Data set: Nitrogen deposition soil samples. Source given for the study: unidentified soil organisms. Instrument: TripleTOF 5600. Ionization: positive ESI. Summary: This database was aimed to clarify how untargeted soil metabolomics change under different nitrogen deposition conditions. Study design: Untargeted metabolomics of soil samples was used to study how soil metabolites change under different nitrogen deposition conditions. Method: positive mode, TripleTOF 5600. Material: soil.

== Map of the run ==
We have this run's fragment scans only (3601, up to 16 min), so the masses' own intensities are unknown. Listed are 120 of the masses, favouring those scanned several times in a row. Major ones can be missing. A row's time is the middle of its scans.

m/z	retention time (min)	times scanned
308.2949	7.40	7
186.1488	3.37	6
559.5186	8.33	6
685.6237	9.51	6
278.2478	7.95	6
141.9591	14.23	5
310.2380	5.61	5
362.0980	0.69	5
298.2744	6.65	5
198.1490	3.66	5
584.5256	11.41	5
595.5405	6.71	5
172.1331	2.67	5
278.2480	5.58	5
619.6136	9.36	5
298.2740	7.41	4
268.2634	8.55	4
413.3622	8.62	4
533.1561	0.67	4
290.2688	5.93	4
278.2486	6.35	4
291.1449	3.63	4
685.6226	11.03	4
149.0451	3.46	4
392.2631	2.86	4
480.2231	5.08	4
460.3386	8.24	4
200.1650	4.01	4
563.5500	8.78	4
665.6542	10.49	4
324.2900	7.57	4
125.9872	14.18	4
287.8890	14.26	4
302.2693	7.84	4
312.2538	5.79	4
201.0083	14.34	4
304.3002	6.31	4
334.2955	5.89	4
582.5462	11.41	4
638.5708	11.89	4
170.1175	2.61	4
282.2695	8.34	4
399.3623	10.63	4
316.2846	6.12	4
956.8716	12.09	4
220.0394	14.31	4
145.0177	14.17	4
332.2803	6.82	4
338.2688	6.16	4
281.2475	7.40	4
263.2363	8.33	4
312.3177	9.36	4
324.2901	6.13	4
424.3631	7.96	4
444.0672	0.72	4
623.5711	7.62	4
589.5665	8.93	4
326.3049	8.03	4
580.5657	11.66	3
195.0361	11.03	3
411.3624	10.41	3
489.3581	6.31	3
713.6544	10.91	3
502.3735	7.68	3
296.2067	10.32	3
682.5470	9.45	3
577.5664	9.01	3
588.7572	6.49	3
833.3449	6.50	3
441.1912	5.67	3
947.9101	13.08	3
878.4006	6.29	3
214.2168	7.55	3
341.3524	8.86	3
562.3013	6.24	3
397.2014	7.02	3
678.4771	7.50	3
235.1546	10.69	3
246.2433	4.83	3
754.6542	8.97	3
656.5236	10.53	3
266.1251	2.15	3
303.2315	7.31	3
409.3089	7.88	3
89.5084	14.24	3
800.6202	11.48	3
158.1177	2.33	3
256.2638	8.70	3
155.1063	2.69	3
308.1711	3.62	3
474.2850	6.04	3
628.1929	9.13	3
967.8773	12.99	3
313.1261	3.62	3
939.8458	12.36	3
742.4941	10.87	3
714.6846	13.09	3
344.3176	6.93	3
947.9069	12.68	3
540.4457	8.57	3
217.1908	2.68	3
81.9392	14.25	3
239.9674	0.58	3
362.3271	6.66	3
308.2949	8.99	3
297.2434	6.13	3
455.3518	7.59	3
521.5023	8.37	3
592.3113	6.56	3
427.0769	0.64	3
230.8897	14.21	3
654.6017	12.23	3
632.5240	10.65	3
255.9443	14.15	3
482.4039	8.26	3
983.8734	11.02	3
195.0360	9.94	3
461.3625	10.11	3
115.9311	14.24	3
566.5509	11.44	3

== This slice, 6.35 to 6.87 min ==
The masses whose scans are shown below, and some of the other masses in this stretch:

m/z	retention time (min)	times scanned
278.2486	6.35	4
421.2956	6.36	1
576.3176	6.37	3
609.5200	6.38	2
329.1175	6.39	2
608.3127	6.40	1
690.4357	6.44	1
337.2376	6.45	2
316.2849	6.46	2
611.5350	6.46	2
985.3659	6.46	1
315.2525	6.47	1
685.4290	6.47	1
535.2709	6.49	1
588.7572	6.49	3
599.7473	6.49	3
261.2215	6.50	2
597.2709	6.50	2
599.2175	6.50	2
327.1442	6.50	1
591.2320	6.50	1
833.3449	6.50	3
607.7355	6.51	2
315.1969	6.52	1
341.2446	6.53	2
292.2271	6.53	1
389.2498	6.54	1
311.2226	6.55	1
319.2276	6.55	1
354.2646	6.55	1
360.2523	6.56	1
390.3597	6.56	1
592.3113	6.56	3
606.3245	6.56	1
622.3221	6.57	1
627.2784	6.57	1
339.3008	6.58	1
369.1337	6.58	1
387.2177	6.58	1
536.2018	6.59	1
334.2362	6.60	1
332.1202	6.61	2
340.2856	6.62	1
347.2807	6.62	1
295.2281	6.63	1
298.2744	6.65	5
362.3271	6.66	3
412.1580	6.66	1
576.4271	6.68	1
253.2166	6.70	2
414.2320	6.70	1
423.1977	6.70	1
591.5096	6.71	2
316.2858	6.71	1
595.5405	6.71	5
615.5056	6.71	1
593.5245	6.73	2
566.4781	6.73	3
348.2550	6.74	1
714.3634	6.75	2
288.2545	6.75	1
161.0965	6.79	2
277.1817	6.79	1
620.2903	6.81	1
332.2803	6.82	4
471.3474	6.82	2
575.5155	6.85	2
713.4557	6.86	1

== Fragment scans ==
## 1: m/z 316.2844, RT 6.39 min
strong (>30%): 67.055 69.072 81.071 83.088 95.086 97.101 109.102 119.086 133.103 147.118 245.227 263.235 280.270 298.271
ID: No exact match. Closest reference: MG 18:2 ([M+NH4]+ 372.3108), shifted by -56.0262 (-C3H4O). 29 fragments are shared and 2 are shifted. That gives C18H34O3 ([M+NH4]+). Treat the relationship as a lead only.
Peak assignments: 81.071: C6H9+ | 95.086: C7H11+ | 97.101: C7H13+ | 109.102: C8H13+ | 119.086: C9H11+ | 133.103: C10H13+ | 147.118: C11H15+ | 245.227: C18H29+

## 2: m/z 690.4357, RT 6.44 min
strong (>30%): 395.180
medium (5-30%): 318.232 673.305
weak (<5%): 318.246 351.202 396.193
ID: Tentative formulas, best first: C35H65NO10P+ 0.13.

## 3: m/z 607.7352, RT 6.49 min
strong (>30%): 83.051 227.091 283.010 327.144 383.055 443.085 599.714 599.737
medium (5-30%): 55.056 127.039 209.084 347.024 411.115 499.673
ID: Small ions: 83.051 C5H7O+, 55.056 C4H7+.

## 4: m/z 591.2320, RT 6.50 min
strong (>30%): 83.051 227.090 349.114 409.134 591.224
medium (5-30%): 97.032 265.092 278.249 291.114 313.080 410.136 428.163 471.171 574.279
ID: Small ions: 83.051 C5H7O+.

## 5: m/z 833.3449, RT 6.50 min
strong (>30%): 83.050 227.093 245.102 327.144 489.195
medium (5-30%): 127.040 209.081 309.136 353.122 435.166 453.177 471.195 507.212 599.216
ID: Ion formula probably C38H57O20+.
Peak assignments: 83.050: C5H7O+ | 127.040: C6H7O3+ | 209.081: C11H13O4+ | 227.093: C11H15O5+ | 245.102: C11H17O6+ | 309.136: C16H21O6+ | 327.144: C16H23O7+ | 353.122: C17H21O8+ | 435.166: C22H27O9+ | 453.177: C22H29O10+ | 489.195: C22H33O12+ | 507.212: C22H35O13+ | 599.216: C24H39O17+

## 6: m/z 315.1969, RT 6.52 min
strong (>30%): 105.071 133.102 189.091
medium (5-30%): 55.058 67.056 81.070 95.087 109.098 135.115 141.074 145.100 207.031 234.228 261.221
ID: Ion formula probably C20H27O3+.
Peak assignments: 81.070: C6H9+ | 95.087: C7H11+ | 105.071: C8H9+ | 133.102: C10H13+ (C10H14O3 lost) | 145.100: C11H13+ (C9H14O3 lost) | 189.091: C12H13O2+ (C8H14O lost)

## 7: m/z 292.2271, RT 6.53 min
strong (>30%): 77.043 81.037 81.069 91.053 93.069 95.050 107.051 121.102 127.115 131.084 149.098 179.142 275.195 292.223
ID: Small ions: 121.102 C9H13+.

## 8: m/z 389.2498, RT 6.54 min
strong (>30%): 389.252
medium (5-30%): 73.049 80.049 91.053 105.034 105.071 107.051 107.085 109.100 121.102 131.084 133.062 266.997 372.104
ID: Small ions: 121.102 C9H13+, 105.071 C8H9+.

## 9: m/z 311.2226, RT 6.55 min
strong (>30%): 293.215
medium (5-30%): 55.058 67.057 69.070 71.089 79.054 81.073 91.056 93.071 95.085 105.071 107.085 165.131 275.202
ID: Likely formula C18H30O4 ([M+H]+, ion C18H31O4+).

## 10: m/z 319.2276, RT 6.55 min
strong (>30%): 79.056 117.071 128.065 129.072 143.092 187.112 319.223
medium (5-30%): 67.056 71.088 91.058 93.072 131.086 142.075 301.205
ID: Likely formula C20H30O3 ([M+H]+, ion C20H31O3+).

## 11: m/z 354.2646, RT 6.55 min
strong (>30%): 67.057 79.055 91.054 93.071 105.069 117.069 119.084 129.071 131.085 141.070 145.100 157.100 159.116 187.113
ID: Likely formula C20H32O4 ([M+NH4]+, ion C20H36NO4+).
Peak assignments: 79.055: C6H7+ | 91.054: C7H7+ | 93.071: C7H9+ | 105.069: C8H9+ | 117.069: C9H9+ | 129.071: C10H9+ | 131.085: C10H11+ | 141.070: C11H9+ | 157.100: C12H13+ | 159.116: C12H15+ | 187.113: C13H15O+

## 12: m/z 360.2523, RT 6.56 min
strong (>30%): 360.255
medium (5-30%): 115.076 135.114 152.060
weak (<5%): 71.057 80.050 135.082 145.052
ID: Ion formula probably C20H35NNaO3+. Another ion of the same compound would help confirm this.
Peak assignments: 80.050: C5H6N+ | 115.076: C6H11O2+ | 135.082: C9H11O+ | 360.255: precursor

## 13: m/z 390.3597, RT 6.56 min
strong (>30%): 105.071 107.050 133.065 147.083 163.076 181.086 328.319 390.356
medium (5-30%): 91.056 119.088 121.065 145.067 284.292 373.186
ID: Ion formula probably C22H48NO4+.

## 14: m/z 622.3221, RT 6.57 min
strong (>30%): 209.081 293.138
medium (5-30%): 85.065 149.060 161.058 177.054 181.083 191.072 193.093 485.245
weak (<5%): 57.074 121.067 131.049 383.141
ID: [M+NH4]+ of C32H44O11; a weak lead is COc1cc(C(O)C(COC(=O)CC(C)C)Oc2c(OC)cc(C=CCOC(=O)CC(C)C)cc2OC)cc(OC)c1O or something close to it.
Structure candidates for C32H44O11 [M+NH4]+, most likely first: 0.34 COc1cc(C(O)C(COC(=O)CC(C)C)Oc2c(OC)cc(C=CCOC(=O)CC(C)C)cc2OC)cc(OC)c1O | 0.03 COc1cc(C(OC(=O)CC(C)C)C(C)Oc2c(OC)cc(C(O)C(C)OC(=O)CC(C)C)cc2OC)cc2c1OCO2 (in silico) | 0.63 other
Peak assignments: 85.065: C5H9O+ | 131.049: C9H7O+ | 149.060: C9H9O2+ | 177.054: C10H9O3+ | 191.072: C11H11O3+ | 209.081: C11H13O4+ | 293.138: C16H21O5+

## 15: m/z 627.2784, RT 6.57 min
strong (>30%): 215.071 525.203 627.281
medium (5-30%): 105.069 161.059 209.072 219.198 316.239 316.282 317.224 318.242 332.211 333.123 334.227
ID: Appears at about the same time as scan 14, and the two masses fit one molecule, C32H44O11, as [M+NH4]+ there and [M+Na]+ here. The ion is then C32H44NaO11+.
Structure candidates for C32H44O11 [M+Na]+, most likely first: 0.48 COc1cc(C(O)C(COC(=O)CC(C)C)Oc2c(OC)cc(C=CCOC(=O)CC(C)C)cc2OC)cc(OC)c1O | 0.52 other
Peak assignments: 105.069: C8H9+ | 161.059: C8H10NaO2+ | 215.071: C13H11O3+ | 219.198: C12H27O3+ | 627.281: precursor

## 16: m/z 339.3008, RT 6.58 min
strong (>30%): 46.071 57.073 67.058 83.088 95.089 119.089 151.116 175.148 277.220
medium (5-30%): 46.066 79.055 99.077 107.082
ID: Small ions: 79.055 C6H7+, 46.066 C2H8N+.

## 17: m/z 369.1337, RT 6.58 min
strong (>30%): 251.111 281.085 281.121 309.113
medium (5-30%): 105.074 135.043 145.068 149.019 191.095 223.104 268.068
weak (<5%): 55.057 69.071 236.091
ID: Ion formula probably C21H21O6+. A better scan would help confirm this. Much of the strong signal is not assigned to this ion.

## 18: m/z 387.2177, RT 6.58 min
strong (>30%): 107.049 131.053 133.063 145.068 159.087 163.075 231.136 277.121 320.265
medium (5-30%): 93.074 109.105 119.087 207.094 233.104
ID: Composition C23H31O5+; not identified further. Another ion of the same compound would help confirm this. Much of the strong signal is not assigned to this ion.

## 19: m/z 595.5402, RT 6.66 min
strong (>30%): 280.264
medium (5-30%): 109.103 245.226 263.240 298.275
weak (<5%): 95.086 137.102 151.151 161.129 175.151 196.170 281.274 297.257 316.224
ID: Ion formula probably C36H71N2O4+.
Peak assignments: 95.086: C7H11+ | 109.103: C8H13+ | 245.226: C18H29+ | 263.240: C18H31O+ | 280.264: C18H34NO+ | 298.275: C18H36NO2+

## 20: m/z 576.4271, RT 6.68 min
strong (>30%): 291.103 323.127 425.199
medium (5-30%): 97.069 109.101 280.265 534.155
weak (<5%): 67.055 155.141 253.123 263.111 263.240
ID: Ion formula probably C32H59NNaO6+. Another ion of the same compound would help confirm this. Much of the strong signal is not assigned to this ion.

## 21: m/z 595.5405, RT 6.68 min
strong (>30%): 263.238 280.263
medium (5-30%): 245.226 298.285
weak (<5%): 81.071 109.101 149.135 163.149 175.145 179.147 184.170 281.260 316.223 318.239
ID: Ion formula probably C36H71N2O4+.
Peak assignments: 163.149: C12H19+ | 245.226: C18H29+ | 263.238: C18H31O+ | 280.263: C18H34NO+

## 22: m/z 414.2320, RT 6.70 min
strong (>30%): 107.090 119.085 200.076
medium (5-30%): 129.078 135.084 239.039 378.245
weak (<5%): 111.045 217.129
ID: Ion formula probably C24H32NO5+. A better scan would help confirm this.
Peak assignments: 119.085: C9H11+

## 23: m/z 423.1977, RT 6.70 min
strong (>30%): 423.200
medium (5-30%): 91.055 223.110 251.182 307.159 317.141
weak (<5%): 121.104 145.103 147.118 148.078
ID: Small ions: 147.118 C11H15+, 91.055 C7H7+.

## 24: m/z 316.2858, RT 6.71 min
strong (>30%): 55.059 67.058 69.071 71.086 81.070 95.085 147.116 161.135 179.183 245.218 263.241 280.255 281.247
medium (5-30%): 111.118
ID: Ion formula probably C18H38NO3+.

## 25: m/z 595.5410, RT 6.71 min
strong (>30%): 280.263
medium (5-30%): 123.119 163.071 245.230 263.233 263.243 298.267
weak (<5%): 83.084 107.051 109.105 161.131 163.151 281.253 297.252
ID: Ion formula probably C36H71N2O4+.
Peak assignments: 123.119: C9H15+ | 163.071: C5H11N2O4+ | 263.233: C13H31N2O3+ | 280.263: C18H34NO+ | 297.252: C17H33N2O2+

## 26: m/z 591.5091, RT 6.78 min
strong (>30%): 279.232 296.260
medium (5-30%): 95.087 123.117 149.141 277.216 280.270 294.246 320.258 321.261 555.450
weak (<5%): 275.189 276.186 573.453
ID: Ion formula probably C36H67N2O4+. Another ion of the same compound would help confirm this.
Peak assignments: 123.117: C9H15+ | 279.232: C18H31O2+ | 294.246: C18H32NO2+ | 296.260: C18H34NO2+ | 320.258: C20H34NO2+ | 321.261: C24H33+

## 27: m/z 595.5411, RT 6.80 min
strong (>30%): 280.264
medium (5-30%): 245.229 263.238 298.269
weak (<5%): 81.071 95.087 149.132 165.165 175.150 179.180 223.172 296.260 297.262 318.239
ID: Ion formula probably C36H71N2O4+.
Peak assignments: 245.229: C18H29+ | 263.238: C18H31O+ | 280.264: C18H34NO+

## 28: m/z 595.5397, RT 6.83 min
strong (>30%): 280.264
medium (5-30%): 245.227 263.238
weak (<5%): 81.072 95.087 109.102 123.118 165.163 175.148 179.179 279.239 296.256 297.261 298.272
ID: Ion formula probably C36H71N2O4+.
Peak assignments: 245.227: C18H29+ | 263.238: C18H31O+ | 280.264: C18H34NO+ | 297.261: C22H33+

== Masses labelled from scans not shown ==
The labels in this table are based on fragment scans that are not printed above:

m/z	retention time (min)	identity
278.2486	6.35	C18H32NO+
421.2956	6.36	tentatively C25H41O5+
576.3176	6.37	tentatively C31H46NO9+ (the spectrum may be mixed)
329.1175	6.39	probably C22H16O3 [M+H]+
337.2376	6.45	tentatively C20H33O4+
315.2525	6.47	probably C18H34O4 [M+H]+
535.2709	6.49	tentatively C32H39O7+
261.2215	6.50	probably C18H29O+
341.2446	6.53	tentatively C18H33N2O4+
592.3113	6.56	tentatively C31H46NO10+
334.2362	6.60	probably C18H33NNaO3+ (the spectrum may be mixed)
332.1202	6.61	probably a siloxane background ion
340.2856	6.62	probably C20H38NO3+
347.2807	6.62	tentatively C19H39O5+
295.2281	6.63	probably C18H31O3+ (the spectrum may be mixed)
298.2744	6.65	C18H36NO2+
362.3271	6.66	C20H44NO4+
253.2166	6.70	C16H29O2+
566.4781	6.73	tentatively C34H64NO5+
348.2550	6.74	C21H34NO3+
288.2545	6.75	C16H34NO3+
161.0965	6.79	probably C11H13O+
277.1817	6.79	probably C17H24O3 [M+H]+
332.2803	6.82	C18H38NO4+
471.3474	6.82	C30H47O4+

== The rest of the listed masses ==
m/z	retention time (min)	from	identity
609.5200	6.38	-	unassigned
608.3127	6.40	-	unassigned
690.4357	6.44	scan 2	unassigned
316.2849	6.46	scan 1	probably C18H34O3 [M+NH4]+
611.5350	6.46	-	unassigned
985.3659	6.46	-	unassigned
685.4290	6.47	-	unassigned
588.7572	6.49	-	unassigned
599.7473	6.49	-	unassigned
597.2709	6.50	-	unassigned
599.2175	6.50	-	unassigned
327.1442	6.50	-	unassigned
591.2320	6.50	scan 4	unassigned
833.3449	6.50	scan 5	tentatively C38H57O20+
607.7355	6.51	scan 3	unassigned
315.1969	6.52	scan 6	tentatively C20H27O3+
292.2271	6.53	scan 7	unassigned
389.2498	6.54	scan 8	unassigned
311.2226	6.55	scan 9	probably C18H30O4 [M+H]+
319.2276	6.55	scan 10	probably C20H30O3 [M+H]+
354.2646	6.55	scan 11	probably C20H32O4 [M+NH4]+
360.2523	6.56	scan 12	tentatively C20H35NNaO3+
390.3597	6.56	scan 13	tentatively C22H48NO4+
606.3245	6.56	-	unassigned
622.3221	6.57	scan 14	tentatively COc1cc(C(O)C(COC(=O)CC(C)C)Oc2c(OC)cc(C=CCOC(=O)CC(C)C)cc2OC)cc(OC)c1O or an isomer, C32H44O11 [M+NH4]+
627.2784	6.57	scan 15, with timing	probably [M+Na]+ of the molecule that gives 622.3221 (C32H44O11)
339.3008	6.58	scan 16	unassigned
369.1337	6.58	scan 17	tentatively C21H21O6+ (the spectrum may be mixed)
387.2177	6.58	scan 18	probably C23H31O5+ (the spectrum may be mixed)
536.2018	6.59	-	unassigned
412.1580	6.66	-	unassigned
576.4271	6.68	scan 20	tentatively C32H59NNaO6+ (the spectrum may be mixed)
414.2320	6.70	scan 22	tentatively C24H32NO5+
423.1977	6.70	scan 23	unassigned
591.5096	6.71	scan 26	tentatively C36H67N2O4+
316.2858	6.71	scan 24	tentatively C18H38NO3+
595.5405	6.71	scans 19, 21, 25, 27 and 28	tentatively C36H71N2O4+
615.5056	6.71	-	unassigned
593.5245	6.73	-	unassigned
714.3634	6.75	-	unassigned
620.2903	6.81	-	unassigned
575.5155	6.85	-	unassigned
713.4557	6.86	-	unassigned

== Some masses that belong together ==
- At 6.57 min, 2 masses probably come from one molecule, tentatively COc1cc(C(O)C(COC(=O)CC(C)C)Oc2c(OC)cc(C=CCOC(=O)CC(C)C)cc2OC)cc(OC)c1O or an isomer (C32H44O11): 622.3221 [M+NH4]+ and 627.2784 [M+Na]+.